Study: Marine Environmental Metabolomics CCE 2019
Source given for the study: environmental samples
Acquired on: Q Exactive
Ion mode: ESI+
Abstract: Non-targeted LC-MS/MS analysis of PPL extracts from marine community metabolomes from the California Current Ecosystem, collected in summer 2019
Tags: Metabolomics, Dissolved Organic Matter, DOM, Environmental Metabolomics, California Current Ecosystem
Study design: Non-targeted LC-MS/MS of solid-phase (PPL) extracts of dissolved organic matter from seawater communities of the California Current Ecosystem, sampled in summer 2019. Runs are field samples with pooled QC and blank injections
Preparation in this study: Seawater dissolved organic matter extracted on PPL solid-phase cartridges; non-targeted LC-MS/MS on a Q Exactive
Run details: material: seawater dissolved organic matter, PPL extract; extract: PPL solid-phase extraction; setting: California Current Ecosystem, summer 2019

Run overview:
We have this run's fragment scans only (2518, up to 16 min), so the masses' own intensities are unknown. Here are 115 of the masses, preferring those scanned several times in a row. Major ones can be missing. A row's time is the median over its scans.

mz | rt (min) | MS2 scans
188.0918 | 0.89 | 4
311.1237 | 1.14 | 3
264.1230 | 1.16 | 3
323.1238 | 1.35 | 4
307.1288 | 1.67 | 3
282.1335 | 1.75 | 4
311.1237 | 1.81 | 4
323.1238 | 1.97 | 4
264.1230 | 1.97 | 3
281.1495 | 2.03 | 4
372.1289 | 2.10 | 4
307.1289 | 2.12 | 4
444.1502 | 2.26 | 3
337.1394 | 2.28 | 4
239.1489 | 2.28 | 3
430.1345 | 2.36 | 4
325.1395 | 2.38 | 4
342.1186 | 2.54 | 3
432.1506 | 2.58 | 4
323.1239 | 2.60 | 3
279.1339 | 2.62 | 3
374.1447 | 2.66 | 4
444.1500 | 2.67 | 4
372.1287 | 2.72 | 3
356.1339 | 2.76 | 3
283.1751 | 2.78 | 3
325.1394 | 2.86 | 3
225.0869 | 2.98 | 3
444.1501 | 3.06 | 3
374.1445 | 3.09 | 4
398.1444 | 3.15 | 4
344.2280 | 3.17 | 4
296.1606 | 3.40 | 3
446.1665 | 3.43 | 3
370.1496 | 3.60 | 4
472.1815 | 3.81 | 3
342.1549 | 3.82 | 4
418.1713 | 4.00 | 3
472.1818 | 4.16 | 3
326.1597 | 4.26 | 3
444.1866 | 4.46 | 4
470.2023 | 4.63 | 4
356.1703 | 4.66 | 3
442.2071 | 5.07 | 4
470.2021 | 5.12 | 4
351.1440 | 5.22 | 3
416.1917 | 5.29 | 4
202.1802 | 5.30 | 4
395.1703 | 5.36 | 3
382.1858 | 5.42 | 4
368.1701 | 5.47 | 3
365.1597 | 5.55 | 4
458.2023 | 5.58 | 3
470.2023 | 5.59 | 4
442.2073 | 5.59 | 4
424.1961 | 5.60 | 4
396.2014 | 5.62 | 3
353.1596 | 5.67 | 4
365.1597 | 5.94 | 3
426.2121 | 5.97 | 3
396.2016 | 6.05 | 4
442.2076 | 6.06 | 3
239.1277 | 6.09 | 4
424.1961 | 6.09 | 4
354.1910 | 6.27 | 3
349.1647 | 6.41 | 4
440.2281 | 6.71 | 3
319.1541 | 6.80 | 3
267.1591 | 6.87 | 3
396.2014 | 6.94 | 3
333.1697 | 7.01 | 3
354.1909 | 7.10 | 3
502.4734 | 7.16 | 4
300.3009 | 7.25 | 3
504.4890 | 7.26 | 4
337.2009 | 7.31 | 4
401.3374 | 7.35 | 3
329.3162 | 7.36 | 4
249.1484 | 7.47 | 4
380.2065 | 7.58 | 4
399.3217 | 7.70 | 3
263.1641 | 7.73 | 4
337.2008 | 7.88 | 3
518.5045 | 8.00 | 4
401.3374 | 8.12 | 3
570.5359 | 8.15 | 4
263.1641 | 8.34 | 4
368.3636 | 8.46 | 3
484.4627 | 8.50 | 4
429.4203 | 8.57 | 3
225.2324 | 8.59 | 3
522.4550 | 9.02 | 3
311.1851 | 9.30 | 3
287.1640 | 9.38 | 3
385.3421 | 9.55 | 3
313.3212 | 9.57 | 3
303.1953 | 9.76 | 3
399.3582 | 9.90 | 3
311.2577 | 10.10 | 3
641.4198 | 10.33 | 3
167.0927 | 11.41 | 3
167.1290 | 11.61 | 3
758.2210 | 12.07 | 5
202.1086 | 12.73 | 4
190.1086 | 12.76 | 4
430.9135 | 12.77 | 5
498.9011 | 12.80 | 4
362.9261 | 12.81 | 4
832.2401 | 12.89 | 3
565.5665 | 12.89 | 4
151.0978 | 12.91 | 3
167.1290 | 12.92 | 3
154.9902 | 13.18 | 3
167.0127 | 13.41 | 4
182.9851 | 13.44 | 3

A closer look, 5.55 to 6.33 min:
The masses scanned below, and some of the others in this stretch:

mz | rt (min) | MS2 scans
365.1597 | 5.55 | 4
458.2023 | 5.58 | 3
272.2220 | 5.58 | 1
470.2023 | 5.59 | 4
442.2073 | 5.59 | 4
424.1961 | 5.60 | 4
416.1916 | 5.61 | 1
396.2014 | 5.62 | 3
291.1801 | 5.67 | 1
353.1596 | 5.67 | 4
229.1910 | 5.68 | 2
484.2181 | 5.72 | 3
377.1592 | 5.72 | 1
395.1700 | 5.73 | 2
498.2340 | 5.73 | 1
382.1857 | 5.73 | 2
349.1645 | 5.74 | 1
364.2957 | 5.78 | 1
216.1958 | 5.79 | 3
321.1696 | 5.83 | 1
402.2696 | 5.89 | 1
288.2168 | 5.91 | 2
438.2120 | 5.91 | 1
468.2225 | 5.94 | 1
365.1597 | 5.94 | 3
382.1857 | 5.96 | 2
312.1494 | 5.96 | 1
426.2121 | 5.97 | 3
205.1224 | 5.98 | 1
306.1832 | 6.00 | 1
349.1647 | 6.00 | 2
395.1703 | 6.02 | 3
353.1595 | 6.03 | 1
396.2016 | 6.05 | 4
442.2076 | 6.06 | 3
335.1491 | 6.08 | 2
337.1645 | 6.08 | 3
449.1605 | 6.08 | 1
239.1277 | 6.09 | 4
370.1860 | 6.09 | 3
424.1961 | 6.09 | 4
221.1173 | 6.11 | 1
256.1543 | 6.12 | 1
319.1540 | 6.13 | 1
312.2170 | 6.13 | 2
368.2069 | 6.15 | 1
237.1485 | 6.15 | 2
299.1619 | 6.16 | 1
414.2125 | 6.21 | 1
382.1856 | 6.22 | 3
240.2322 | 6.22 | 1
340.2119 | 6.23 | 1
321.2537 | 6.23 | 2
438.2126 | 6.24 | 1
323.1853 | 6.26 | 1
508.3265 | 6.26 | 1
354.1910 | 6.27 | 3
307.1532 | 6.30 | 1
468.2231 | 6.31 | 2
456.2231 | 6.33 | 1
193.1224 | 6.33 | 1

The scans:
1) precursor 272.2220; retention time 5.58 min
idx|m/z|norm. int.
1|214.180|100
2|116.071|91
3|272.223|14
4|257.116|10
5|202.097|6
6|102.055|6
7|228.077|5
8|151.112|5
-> Likely formula C15H29NO3 ([M+H]+, ion C15H30NO3+).
Annotated peaks: 102.055 = C4H8NO2+ (C11H22O lost); 116.071 = C5H10NO2+ (C10H20O lost); 214.180 = C12H24NO2+ (C3H6O lost); 272.223 = C15H30NO3+ (precursor)

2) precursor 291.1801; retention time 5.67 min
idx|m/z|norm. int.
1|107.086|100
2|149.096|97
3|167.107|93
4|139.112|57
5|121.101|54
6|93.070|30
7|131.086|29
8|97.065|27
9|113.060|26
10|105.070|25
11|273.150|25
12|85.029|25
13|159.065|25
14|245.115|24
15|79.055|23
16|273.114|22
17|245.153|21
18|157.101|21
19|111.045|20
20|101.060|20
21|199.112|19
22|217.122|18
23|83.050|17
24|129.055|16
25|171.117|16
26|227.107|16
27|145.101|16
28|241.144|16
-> Likely formula C14H26O6 ([M+H]+, ion C14H27O6+). A better scan would help confirm this.
Annotated peaks: 79.055 = C6H7+; 83.050 = C5H7O+; 85.029 = C4H5O2+; 93.070 = C7H9+; 97.065 = C6H9O+ (C8H18O5 lost); 101.060 = C5H9O2+ (C9H18O4 lost); 105.070 = C8H9+; 107.086 = C8H11+; 111.045 = C6H7O2+; 113.060 = C6H9O2+ (C8H18O4 lost); 129.055 = C6H9O3+ (C8H18O3 lost); 131.086 = C10H11+; 139.112 = C9H15O+ (C5H12O5 lost); 149.096 = C10H13O+; 157.101 = C12H13+; 159.065 = C7H11O4+ (C7H16O2 lost); 171.117 = C13H15+; 241.144 = C13H21O4+

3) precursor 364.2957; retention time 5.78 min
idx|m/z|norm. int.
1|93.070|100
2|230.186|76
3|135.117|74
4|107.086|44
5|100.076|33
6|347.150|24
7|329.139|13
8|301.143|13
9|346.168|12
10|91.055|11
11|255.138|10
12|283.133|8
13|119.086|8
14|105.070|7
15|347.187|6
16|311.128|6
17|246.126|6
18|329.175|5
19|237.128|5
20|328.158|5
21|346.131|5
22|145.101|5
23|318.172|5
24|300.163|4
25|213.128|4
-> Best ion formula, uncertain: C21H38N3O2+.
Annotated peaks: 91.055 = C7H7+; 93.070 = C7H9+; 100.076 = C5H10NO+; 105.070 = C8H9+; 107.086 = C8H11+; 119.086 = C9H11+; 135.117 = C10H15+; 230.186 = C11H24N3O2+ (C10H14 lost)

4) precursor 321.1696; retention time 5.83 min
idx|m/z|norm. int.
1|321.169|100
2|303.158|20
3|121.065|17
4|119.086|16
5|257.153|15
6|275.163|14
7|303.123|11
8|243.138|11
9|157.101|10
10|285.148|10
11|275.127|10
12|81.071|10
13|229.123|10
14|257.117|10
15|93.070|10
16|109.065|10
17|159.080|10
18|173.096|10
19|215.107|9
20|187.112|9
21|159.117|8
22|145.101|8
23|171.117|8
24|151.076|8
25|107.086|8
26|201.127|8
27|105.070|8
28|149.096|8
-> Likely formula C18H24O5 ([M+H]+, ion C18H25O5+).
Annotated peaks: 81.071 = C6H9+; 93.070 = C7H9+; 105.070 = C8H9+; 107.086 = C8H11+; 109.065 = C7H9O+; 119.086 = C9H11+; 121.065 = C8H9O+; 149.096 = C10H13O+ (C8H12O4 lost); 151.076 = C9H11O2+ (C9H14O3 lost); 157.101 = C12H13+ (C6H12O5 lost); 159.080 = C11H11O+ (C7H14O4 lost); 159.117 = C12H15+ (C6H10O5 lost); 171.117 = C13H15+ (C5H10O5 lost); 173.096 = C12H13O+ (C6H12O4 lost); 187.112 = C13H15O+ (C5H10O4 lost); 201.127 = C14H17O+ (C4H8O4 lost); 215.107 = C14H15O2+ (C4H10O3 lost); 229.123 = C15H17O2+ (C3H8O3 lost); 243.138 = C16H19O2+ (C2H6O3 lost); 257.117 = C16H17O3+; 321.169 = C18H25O5+ (precursor)

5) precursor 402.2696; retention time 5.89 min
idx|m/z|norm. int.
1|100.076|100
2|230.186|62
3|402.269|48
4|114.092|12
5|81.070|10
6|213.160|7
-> Best ion formula, uncertain: C17H40NO9+. The call may need more than this one scan.
Annotated peaks: 81.070 = C6H9+; 402.269 = C17H40NO9+ (precursor)

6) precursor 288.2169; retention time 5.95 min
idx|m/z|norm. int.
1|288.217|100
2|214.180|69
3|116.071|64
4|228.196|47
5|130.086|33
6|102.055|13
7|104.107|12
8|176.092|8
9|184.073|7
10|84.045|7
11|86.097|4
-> The ion is C15H30NO4+.
Annotated peaks: 84.045 = C4H6NO+; 86.097 = C5H12N+; 102.055 = C4H8NO2+ (C11H22O2 lost); 104.107 = C5H14NO+ (C10H16O3 lost); 116.071 = C5H10NO2+ (C10H20O2 lost); 130.086 = C6H12NO2+ (C9H18O2 lost); 176.092 = C7H14NO4+ (C8H16 lost); 214.180 = C12H24NO2+ (C3H6O2 lost); 228.196 = C13H26NO2+ (C2H4O2 lost); 288.217 = C15H30NO4+ (precursor)

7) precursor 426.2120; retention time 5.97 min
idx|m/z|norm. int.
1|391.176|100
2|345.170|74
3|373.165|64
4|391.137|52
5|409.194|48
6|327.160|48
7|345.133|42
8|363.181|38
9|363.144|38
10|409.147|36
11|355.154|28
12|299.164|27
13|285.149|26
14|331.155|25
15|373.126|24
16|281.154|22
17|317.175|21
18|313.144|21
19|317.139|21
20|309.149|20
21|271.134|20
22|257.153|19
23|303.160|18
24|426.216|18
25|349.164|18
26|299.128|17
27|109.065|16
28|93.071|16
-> Likely formula C21H28O8 ([M+NH4]+, ion C21H32NO8+).
Annotated peaks: 93.071 = C7H9+; 109.065 = C7H9O+; 281.154 = C19H21O2+; 285.149 = C18H21O3+; 299.128 = C18H19O4+; 299.164 = C19H23O3+; 303.160 = C18H23O4+ (C3H9NO4 lost); 309.149 = C20H21O3+; 313.144 = C19H21O4+; 317.139 = C18H21O5+; 317.175 = C19H25O4+ (C2H7NO4 lost); 327.160 = C20H23O4+; 331.155 = C19H23O5+; 345.170 = C20H25O5+; 363.181 = C20H27O6+ (CH5NO2 lost); 373.165 = C21H25O6+ (2 H2O + NH3 lost); 391.176 = C21H27O7+ (H2O + NH3 lost); 426.216 = C21H32NO8+ (precursor)

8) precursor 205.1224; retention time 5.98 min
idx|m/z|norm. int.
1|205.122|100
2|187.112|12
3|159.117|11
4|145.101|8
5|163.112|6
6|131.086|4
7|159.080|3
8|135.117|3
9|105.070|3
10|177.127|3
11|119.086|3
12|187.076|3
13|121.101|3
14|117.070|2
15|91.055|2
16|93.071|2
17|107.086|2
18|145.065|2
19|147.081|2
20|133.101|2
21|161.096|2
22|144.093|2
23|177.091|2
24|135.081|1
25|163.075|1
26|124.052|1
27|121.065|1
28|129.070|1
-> The ion is C13H17O2+.
Annotated peaks: 91.055 = C7H7+ (C6H10O2 lost); 93.071 = C7H9+ (C6H8O2 lost); 105.070 = C8H9+ (C5H8O2 lost); 107.086 = C8H11+ (C5H6O2 lost); 117.070 = C9H9+ (C4H8O2 lost); 119.086 = C9H11+ (C4H6O2 lost); 121.065 = C8H9O+ (C5H8O lost); 124.052 = C7H8O2+•; 129.070 = C10H9+ (C3H8O2 lost); 131.086 = C10H11+ (C3H6O2 lost); 135.081 = C9H11O+ (C4H6O lost); 135.117 = C10H15+ (C3H2O2 lost); 144.093 = C11H12+•; 145.065 = C10H9O+ (C3H8O lost); 147.081 = C10H11O+ (C3H6O lost); 159.080 = C11H11O+ (C2H6O lost); 159.117 = C12H15+ (CH2O2 lost); 161.096 = C11H13O+ (C2H4O lost); 163.075 = C10H11O2+ (C3H6 lost); 163.112 = C11H15O+ (C2H2O lost); 177.091 = C11H13O2+ (C2H4 lost); 177.127 = C12H17O+ (CO lost); 187.112 = C13H15O+ (H2O lost); 205.122 = C13H17O2+ (precursor)

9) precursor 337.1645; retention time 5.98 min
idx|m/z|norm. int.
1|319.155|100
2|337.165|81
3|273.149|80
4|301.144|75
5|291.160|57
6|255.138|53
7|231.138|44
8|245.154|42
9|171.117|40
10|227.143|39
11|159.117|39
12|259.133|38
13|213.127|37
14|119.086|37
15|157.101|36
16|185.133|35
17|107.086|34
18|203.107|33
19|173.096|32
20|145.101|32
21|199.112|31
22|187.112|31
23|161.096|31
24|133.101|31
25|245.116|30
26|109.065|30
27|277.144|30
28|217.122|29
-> The ion is C18H25O6+.
Annotated peaks: 107.086 = C8H11+; 109.065 = C7H9O+; 119.086 = C9H11+; 157.101 = C12H13+ (C6H12O6 lost); 159.117 = C12H15+ (C6H10O6 lost); 161.096 = C11H13O+ (C7H12O5 lost); 171.117 = C13H15+ (C5H10O6 lost); 173.096 = C12H13O+ (C6H12O5 lost); 185.133 = C14H17+ (C4H8O6 lost); 187.112 = C13H15O+ (C5H10O5 lost); 199.112 = C14H15O+ (C4H10O5 lost); 203.107 = C13H15O2+ (C5H10O4 lost); 213.127 = C15H17O+ (C3H8O5 lost); 245.154 = C16H21O2+ (C2H4O4 lost); 255.138 = C17H19O2+; 259.133 = C16H19O3+ (C2H6O3 lost); 273.149 = C17H21O3+ (CH2O2 + H2O lost); 277.144 = C16H21O4+ (C2H4O2 lost); 291.160 = C17H23O4+ (CH2O2 lost); 301.144 = C18H21O4+ (2 H2O lost); 319.155 = C18H23O5+ (H2O lost); 337.165 = C18H25O6+ (precursor)

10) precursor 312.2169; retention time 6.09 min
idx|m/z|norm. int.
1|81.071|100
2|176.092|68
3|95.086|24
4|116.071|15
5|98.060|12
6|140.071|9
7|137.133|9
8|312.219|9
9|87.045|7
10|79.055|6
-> Likely formula C17H29NO4 ([M+H]+, ion C17H30NO4+).
Annotated peaks: 79.055 = C6H7+; 81.071 = C6H9+; 87.045 = C4H7O2+; 95.086 = C7H11+; 98.060 = C5H8NO+; 116.071 = C5H10NO2+ (C12H20O2 lost); 137.133 = C10H17+ (C7H13NO4 lost); 140.071 = C7H10NO2+ (C10H20O2 lost); 176.092 = C7H14NO4+ (C10H16 lost); 312.219 = C17H30NO4+ (precursor)

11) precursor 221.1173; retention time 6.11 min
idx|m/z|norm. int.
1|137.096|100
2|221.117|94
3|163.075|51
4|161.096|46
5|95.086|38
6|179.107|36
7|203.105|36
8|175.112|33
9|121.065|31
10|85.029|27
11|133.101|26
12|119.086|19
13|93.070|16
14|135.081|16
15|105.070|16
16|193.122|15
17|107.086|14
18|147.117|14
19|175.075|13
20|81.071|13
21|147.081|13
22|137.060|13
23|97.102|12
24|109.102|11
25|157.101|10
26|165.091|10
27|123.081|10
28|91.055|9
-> The ion is C13H17O3+.
Annotated peaks: 81.071 = C6H9+ (C7H8O3 lost); 85.029 = C4H5O2+ (C9H12O lost); 91.055 = C7H7+ (C6H10O3 lost); 93.070 = C7H9+ (C6H8O3 lost); 95.086 = C7H11+ (C6H6O3 lost); 97.102 = C7H13+ (C6H4O3 lost); 105.070 = C8H9+ (C5H8O3 lost); 107.086 = C8H11+ (C5H6O3 lost); 109.102 = C8H13+ (C5H4O3 lost); 119.086 = C9H11+ (C4H6O3 lost); 121.065 = C8H9O+ (C5H8O2 lost); 123.081 = C8H11O+ (C5H6O2 lost); 135.081 = C9H11O+ (C4H6O2 lost); 137.060 = C8H9O2+ (C5H8O lost); 137.096 = C9H13O+ (C4H4O2 lost); 147.081 = C10H11O+ (C3H6O2 lost); 147.117 = C11H15+ (C2H2O3 lost); 157.101 = C12H13+ (CH2O2 + H2O lost); 161.096 = C11H13O+ (C2H4O2 lost); 163.075 = C10H11O2+ (C3H6O lost); 165.091 = C10H13O2+ (C3H4O lost); 175.075 = C11H11O2+ (C2H6O lost); 175.112 = C12H15O+ (CH2O2 lost); 179.107 = C11H15O2+ (C2H2O lost); 193.122 = C12H17O2+ (CO lost); 221.117 = C13H17O3+ (precursor)

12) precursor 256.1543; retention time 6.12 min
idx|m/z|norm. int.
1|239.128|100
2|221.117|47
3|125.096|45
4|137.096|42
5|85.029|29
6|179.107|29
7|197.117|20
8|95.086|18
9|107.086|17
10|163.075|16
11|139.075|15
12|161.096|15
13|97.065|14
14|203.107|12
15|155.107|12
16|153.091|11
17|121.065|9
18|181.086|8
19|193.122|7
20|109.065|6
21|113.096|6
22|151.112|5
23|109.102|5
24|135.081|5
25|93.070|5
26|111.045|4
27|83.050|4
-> The ion is C13H22NO4+.
Annotated peaks: 83.050 = C5H7O+ (C8H15NO3 lost); 85.029 = C4H5O2+ (C9H17NO2 lost); 93.070 = C7H9+ (C6H13NO4 lost); 95.086 = C7H11+ (C6H11NO4 lost); 97.065 = C6H9O+ (C7H13NO3 lost); 107.086 = C8H11+ (C5H11NO4 lost); 109.065 = C7H9O+ (C6H13NO3 lost); 109.102 = C8H13+ (C5H9NO4 lost); 111.045 = C6H7O2+ (C7H15NO2 lost); 113.096 = C7H13O+ (C6H9NO3 lost); 121.065 = C8H9O+ (C5H13NO3 lost); 125.096 = C8H13O+ (C5H9NO3 lost); 135.081 = C9H11O+ (C4H11NO3 lost); 137.096 = C9H13O+ (C4H9NO3 lost); 139.075 = C8H11O2+ (C5H11NO2 lost); 151.112 = C10H15O+ (C3H7NO3 lost); 153.091 = C9H13O2+ (C4H9NO2 lost); 155.107 = C9H15O2+ (C4H7NO2 lost); 161.096 = C11H13O+; 163.075 = C10H11O2+; 179.107 = C11H15O2+ (C2H7NO2 lost); 181.086 = C10H13O3+ (C3H9NO lost); 193.122 = C12H17O2+ (CH5NO2 lost); 197.117 = C11H17O3+ (C2H5NO lost); 203.107 = C13H15O2+ (2 H2O + NH3 lost); 221.117 = C13H17O3+ (H2O + NH3 lost); 239.128 = C13H19O4+ (NH3 lost)

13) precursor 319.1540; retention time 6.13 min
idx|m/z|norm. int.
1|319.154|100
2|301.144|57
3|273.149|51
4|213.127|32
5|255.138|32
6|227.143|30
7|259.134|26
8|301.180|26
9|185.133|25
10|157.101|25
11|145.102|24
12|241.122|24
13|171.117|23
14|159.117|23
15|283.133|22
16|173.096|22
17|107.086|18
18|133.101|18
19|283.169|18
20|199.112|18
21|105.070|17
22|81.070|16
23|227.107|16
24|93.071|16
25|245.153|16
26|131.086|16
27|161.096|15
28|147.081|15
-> The ion is C18H23O5+.
Annotated peaks: 81.070 = C6H9+; 93.071 = C7H9+; 105.070 = C8H9+; 107.086 = C8H11+; 131.086 = C10H11+ (C8H12O5 lost); 147.081 = C10H11O+ (C8H12O4 lost); 157.101 = C12H13+ (C6H10O5 lost); 159.117 = C12H15+ (C6H8O5 lost); 161.096 = C11H13O+ (C7H10O4 lost); 171.117 = C13H15+ (C5H8O5 lost); 173.096 = C12H13O+ (C6H10O4 lost); 185.133 = C14H17+ (C4H6O5 lost); 199.112 = C14H15O+ (C4H8O4 lost); 213.127 = C15H17O+ (C3H6O4 lost); 227.107 = C15H15O2+ (C3H8O3 lost); 227.143 = C16H19O+ (C2H4O4 lost); 259.134 = C16H19O3+ (C2H4O2 lost); 273.149 = C17H21O3+ (CH2O2 lost); 283.133 = C18H19O3+ (2 H2O lost); 301.144 = C18H21O4+ (H2O lost); 319.154 = C18H23O5+ (precursor)

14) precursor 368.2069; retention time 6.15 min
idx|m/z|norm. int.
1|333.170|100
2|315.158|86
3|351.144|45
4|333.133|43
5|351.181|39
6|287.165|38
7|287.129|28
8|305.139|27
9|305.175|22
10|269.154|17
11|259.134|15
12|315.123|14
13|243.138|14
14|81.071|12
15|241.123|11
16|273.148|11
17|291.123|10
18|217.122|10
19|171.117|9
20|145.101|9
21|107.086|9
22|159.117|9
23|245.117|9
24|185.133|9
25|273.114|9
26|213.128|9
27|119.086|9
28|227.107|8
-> Likely formula C19H26O6 ([M+NH4]+, ion C19H30NO6+).
Annotated peaks: 81.071 = C6H9+; 107.086 = C8H11+; 119.086 = C9H11+; 159.117 = C12H15+; 171.117 = C13H15+ (C6H15NO6 lost); 185.133 = C14H17+ (C5H13NO6 lost); 217.122 = C14H17O2+ (C5H13NO4 lost); 241.123 = C16H17O2+; 243.138 = C16H19O2+; 259.134 = C16H19O3+; 269.154 = C18H21O2+; 273.114 = C16H17O4+; 287.129 = C17H19O4+; 287.165 = C18H23O3+; 291.123 = C16H19O5+; 305.139 = C17H21O5+; 305.175 = C18H25O4+ (CH5NO2 lost); 333.170 = C19H25O5+ (H2O + NH3 lost); 351.181 = C19H27O6+ (NH3 lost)

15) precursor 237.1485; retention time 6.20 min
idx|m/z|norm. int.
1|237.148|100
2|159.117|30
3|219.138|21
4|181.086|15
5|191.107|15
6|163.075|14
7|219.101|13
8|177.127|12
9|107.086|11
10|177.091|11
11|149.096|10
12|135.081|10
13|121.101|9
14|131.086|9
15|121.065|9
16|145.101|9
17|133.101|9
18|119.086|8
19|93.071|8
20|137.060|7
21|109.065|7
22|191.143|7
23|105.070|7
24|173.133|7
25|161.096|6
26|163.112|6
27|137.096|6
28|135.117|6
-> Likely formula C14H20O3 ([M+H]+, ion C14H21O3+).
Annotated peaks: 93.071 = C7H9+ (C7H12O3 lost); 105.070 = C8H9+ (C6H12O3 lost); 107.086 = C8H11+ (C6H10O3 lost); 109.065 = C7H9O+ (C7H12O2 lost); 119.086 = C9H11+ (C5H10O3 lost); 121.065 = C8H9O+ (C6H12O2 lost); 131.086 = C10H11+ (C4H10O3 lost); 135.081 = C9H11O+ (C5H10O2 lost); 135.117 = C10H15+ (C4H6O3 lost); 137.060 = C8H9O2+ (C6H12O lost); 137.096 = C9H13O+ (C5H8O2 lost); 149.096 = C10H13O+ (C4H8O2 lost); 159.117 = C12H15+ (C2H6O3 lost); 161.096 = C11H13O+ (C3H8O2 lost); 163.075 = C10H11O2+ (C4H10O lost); 163.112 = C11H15O+ (C3H6O2 lost); 173.133 = C13H17+ (CH2O2 + H2O lost); 177.091 = C11H13O2+ (C3H8O lost); 177.127 = C12H17O+ (C2H4O2 lost); 181.086 = C10H13O3+ (C4H8 lost); 191.107 = C12H15O2+ (C2H6O lost); 191.143 = C13H19O+ (CH2O2 lost); 219.138 = C14H19O2+ (H2O lost); 237.148 = C14H21O3+ (precursor)

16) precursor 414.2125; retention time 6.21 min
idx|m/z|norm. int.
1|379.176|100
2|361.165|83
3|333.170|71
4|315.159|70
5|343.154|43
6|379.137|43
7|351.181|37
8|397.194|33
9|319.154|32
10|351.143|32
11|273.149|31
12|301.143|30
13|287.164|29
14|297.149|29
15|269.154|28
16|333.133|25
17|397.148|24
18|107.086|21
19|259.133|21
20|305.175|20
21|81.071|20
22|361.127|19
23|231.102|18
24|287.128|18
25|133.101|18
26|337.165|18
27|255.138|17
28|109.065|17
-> Likely formula C20H28O8 ([M+NH4]+, ion C20H32NO8+).
Annotated peaks: 81.071 = C6H9+; 107.086 = C8H11+; 109.065 = C7H9O+; 255.138 = C17H19O2+; 269.154 = C18H21O2+; 273.149 = C17H21O3+; 287.128 = C17H19O4+; 287.164 = C18H23O3+; 297.149 = C19H21O3+; 301.143 = C18H21O4+; 305.175 = C18H25O4+ (C2H7NO4 lost); 315.159 = C19H23O4+; 319.154 = C18H23O5+; 333.170 = C19H25O5+; 337.165 = C18H25O6+ (C2H7NO2 lost); 343.154 = C20H23O5+; 351.181 = C19H27O6+ (CH5NO2 lost); 361.165 = C20H25O6+ (2 H2O + NH3 lost); 379.176 = C20H27O7+ (H2O + NH3 lost)

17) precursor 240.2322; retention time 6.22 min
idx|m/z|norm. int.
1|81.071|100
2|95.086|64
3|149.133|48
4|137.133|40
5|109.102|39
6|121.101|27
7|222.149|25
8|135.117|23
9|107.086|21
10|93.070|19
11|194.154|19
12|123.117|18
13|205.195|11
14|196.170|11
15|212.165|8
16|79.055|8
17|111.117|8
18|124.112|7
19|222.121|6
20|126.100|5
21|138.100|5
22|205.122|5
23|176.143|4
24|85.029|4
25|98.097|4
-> Likely formula C15H26O ([M+NH4]+, ion C15H30NO+).
Annotated peaks: 79.055 = C6H7+; 81.071 = C6H9+ (C9H21NO lost); 93.070 = C7H9+; 95.086 = C7H11+ (C8H19NO lost); 107.086 = C8H11+; 109.102 = C8H13+ (C7H17NO lost); 111.117 = C8H15+ (C7H15NO lost); 123.117 = C9H15+ (C6H15NO lost); 137.133 = C10H17+ (C5H13NO lost); 196.170 = C12H22NO+ (C3H8 lost); 205.195 = C15H25+ (H2O + NH3 lost)

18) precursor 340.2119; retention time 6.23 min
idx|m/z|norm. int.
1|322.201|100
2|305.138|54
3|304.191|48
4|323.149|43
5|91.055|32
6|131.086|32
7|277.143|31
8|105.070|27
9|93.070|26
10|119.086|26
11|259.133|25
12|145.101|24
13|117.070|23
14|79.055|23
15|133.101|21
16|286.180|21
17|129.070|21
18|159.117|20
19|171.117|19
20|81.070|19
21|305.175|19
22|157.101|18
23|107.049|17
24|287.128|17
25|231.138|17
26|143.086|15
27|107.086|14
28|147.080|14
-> The ion is C18H30NO5+.
Annotated peaks: 79.055 = C6H7+; 81.070 = C6H9+; 91.055 = C7H7+; 93.070 = C7H9+; 105.070 = C8H9+; 107.049 = C7H7O+; 107.086 = C8H11+; 117.070 = C9H9+; 119.086 = C9H11+; 129.070 = C10H9+; 131.086 = C10H11+; 143.086 = C11H11+; 147.080 = C10H11O+ (C8H19NO4 lost); 157.101 = C12H13+; 159.117 = C12H15+ (C6H15NO5 lost); 171.117 = C13H15+; 231.138 = C15H19O2+; 259.133 = C16H19O3+; 277.143 = C16H21O4+; 286.180 = C18H24NO2+ (3 H2O lost); 304.191 = C18H26NO3+ (2 H2O lost); 305.175 = C18H25O4+ (H2O + NH3 lost); 322.201 = C18H28NO4+ (H2O lost)

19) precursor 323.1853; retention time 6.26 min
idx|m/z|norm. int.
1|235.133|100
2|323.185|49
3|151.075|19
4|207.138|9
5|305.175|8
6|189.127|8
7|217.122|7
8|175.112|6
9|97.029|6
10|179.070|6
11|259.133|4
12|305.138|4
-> The ion is C18H27O5+.
Annotated peaks: 97.029 = C5H5O2+; 151.075 = C9H11O2+ (C9H16O3 lost); 175.112 = C12H15O+ (C6H12O4 lost); 179.070 = C10H11O3+ (C8H16O2 lost); 189.127 = C13H17O+ (C5H10O4 lost); 207.138 = C13H19O2+ (C5H8O3 lost); 217.122 = C14H17O2+ (C4H10O3 lost); 235.133 = C14H19O3+ (C4H8O2 lost); 259.133 = C16H19O3+; 323.185 = C18H27O5+ (precursor)

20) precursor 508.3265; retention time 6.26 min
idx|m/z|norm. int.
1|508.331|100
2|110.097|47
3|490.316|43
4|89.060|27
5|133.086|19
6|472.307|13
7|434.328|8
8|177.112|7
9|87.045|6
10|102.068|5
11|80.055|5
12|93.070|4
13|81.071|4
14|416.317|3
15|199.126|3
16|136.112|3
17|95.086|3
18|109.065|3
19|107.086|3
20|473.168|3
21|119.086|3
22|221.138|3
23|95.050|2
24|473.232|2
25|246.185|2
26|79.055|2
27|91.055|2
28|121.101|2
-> The ion is C28H46NO7+.
Annotated peaks: 79.055 = C6H7+; 81.071 = C6H9+; 87.045 = C4H7O2+; 91.055 = C7H7+; 93.070 = C7H9+; 95.050 = C6H7O+; 95.086 = C7H11+; 107.086 = C8H11+; 109.065 = C7H9O+; 110.097 = C7H12N+; 119.086 = C9H11+; 136.112 = C9H14N+; 416.317 = C26H42NO3+ (C2H4O4 lost); 434.328 = C26H44NO4+ (C2H2O3 lost); 472.307 = C28H42NO5+ (2 H2O lost); 490.316 = C28H44NO6+ (H2O lost); 508.331 = C28H46NO7+ (precursor)

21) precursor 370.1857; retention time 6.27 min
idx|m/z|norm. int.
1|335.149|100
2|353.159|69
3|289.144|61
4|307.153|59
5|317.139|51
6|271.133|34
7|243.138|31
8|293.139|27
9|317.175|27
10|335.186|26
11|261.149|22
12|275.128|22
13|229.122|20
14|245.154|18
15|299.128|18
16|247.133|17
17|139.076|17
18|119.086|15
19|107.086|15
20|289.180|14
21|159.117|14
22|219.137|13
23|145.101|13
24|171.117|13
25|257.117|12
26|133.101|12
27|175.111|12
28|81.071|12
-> Likely formula C18H24O7 ([M+NH4]+, ion C18H28NO7+).
Annotated peaks: 81.071 = C6H9+; 107.086 = C8H11+; 119.086 = C9H11+; 139.076 = C8H11O2+; 159.117 = C12H15+; 171.117 = C13H15+ (C5H13NO7 lost); 175.111 = C12H15O+ (C6H13NO6 lost); 229.122 = C15H17O2+; 245.154 = C16H21O2+ (C2H7NO5 lost); 247.133 = C15H19O3+ (C3H9NO4 lost); 257.117 = C16H17O3+; 261.149 = C16H21O3+ (C2H7NO4 lost); 271.133 = C17H19O3+; 275.128 = C16H19O4+; 289.144 = C17H21O4+; 293.139 = C16H21O5+ (C2H7NO2 lost); 299.128 = C18H19O4+; 317.139 = C18H21O5+ (2 H2O + NH3 lost); 335.149 = C18H23O6+ (H2O + NH3 lost)

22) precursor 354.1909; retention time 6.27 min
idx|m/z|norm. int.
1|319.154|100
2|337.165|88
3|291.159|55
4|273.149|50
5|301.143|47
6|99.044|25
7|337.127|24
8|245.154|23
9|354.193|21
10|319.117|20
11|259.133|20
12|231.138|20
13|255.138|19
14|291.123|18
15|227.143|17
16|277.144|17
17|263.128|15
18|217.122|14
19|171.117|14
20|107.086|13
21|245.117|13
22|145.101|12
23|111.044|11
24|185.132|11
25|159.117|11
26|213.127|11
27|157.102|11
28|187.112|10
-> Likely formula C18H24O6 ([M+NH4]+, ion C18H28NO6+).
Annotated peaks: 99.044 = C5H7O2+; 107.086 = C8H11+; 111.044 = C6H7O2+; 157.102 = C12H13+ (C6H15NO6 lost); 159.117 = C12H15+ (C6H13NO6 lost); 171.117 = C13H15+ (C5H13NO6 lost); 185.132 = C14H17+ (C4H11NO6 lost); 187.112 = C13H15O+ (C5H13NO5 lost); 213.127 = C15H17O+; 217.122 = C14H17O2+ (C4H11NO4 lost); 231.138 = C15H19O2+ (C3H9NO4 lost); 245.117 = C15H17O3+; 245.154 = C16H21O2+ (C2H7NO4 lost); 255.138 = C17H19O2+; 259.133 = C16H19O3+; 263.128 = C15H19O4+ (C3H9NO2 lost); 273.149 = C17H21O3+; 277.144 = C16H21O4+ (C2H7NO2 lost); 291.123 = C16H19O5+; 319.154 = C18H23O5+ (H2O + NH3 lost); 337.165 = C18H25O6+ (NH3 lost); 354.193 = C18H28NO6+ (precursor)

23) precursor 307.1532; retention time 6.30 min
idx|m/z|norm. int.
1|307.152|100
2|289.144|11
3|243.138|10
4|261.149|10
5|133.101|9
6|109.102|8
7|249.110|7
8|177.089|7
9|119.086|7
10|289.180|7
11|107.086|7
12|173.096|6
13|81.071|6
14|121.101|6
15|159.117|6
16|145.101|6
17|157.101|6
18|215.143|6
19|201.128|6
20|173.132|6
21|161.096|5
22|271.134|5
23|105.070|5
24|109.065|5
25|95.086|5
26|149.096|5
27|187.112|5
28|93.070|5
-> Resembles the [M+H-H2O]+ spectrum of artemisinin (CC1CCC2C(C)C(=O)OC3OC4(C)CCC1C32OO4, m/z 265.1434); the precursor differs by +C2H2O. 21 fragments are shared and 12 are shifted. That gives C17H23O5+. The scaffold is a hypothesis.
Annotated peaks: 81.071 = C6H9+; 93.070 = C7H9+; 95.086 = C7H11+; 105.070 = C8H9+; 107.086 = C8H11+; 109.065 = C7H9O+ (C10H14O4 lost); 119.086 = C9H11+ (C8H12O5 lost); 149.096 = C10H13O+ (C7H10O4 lost); 159.117 = C12H15+ (C5H8O5 lost); 161.096 = C11H13O+ (C6H10O4 lost); 173.096 = C12H13O+ (C5H10O4 lost); 173.132 = C13H17+ (C4H6O5 lost); 187.112 = C13H15O+ (C4H8O4 lost); 201.128 = C14H17O+ (C3H6O4 lost); 243.138 = C16H19O2+ (CH2O2 + H2O lost); 261.149 = C16H21O3+ (CH2O2 lost); 271.134 = C17H19O3+ (2 H2O lost); 289.144 = C17H21O4+ (H2O lost); 307.152 = C17H23O5+ (precursor)

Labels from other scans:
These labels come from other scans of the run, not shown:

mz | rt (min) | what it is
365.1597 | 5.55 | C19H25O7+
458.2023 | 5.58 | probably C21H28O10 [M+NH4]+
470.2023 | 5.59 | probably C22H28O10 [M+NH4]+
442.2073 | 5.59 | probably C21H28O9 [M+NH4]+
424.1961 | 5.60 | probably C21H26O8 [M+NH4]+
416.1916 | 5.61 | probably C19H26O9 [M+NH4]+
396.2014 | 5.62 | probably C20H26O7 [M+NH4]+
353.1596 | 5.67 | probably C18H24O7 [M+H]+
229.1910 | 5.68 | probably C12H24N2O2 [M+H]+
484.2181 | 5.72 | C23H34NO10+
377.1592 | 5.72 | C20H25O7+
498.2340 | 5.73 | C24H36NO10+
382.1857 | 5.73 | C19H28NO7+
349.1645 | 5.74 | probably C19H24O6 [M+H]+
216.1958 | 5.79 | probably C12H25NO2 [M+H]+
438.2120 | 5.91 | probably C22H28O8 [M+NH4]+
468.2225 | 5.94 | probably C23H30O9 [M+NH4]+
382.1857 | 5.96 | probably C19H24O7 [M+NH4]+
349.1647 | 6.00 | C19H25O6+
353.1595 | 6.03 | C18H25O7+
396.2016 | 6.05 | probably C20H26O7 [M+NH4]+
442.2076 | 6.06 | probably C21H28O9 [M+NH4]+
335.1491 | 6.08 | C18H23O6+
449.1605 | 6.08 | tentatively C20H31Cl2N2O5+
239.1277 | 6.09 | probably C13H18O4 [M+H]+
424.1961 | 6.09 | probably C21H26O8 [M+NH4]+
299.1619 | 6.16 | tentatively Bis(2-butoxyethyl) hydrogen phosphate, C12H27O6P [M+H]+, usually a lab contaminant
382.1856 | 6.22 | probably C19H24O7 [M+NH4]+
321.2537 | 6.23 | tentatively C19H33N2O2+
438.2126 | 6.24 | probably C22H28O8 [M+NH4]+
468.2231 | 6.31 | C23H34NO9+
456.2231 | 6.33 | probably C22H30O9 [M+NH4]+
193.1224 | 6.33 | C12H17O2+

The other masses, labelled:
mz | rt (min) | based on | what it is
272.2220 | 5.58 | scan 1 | probably C15H29NO3 [M+H]+
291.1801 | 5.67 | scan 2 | probably C14H26O6 [M+H]+
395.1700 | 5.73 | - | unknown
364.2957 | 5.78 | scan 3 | tentatively C21H38N3O2+
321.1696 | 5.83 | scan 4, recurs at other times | probably C18H24O5 [M+H]+ (perhaps background, or a peak's tail)
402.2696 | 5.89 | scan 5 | tentatively C17H40NO9+
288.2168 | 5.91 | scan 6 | C15H30NO4+
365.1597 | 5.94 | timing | probably [M+H]+ of the molecule that gives 382.1857 (C19H24O7)
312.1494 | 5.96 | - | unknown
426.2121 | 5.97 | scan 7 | probably C21H28O8 [M+NH4]+
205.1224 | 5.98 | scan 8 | C13H17O2+
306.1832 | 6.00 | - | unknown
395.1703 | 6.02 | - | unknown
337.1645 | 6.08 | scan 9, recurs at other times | C18H25O6+ (perhaps background, or a peak's tail)
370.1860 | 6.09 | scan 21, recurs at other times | probably C18H24O7 [M+NH4]+ (perhaps background, or a peak's tail)
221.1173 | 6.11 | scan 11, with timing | probably [M+H-H2O]+ of the molecule that gives 239.1277 (C13H18O4)
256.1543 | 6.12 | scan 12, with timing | probably [M+NH4]+ of the molecule that gives 239.1277 (C13H18O4)
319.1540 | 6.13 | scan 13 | C18H23O5+
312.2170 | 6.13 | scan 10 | probably C17H29NO4 [M+H]+
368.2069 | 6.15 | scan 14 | probably C19H26O6 [M+NH4]+
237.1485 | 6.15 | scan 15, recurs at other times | probably C14H20O3 [M+H]+ (perhaps background, or a peak's tail)
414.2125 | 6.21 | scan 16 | probably C20H28O8 [M+NH4]+
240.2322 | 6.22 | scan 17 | probably C15H26O [M+NH4]+
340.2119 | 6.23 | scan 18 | C18H30NO5+
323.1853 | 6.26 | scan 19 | C18H27O5+
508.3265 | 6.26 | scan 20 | C28H46NO7+
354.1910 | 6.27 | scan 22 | probably C18H24O6 [M+NH4]+
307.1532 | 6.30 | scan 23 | C17H23O5+

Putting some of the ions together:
- At 5.96 min, 2 masses probably come from one molecule, C19H24O7: 382.1857 [M+NH4]+ and 365.1597 [M+H]+.
- At 6.09 min, 3 masses probably come from one molecule, C13H18O4: 239.1277 [M+H]+, 256.1543 [M+NH4]+ and 221.1173 [M+H-H2O]+.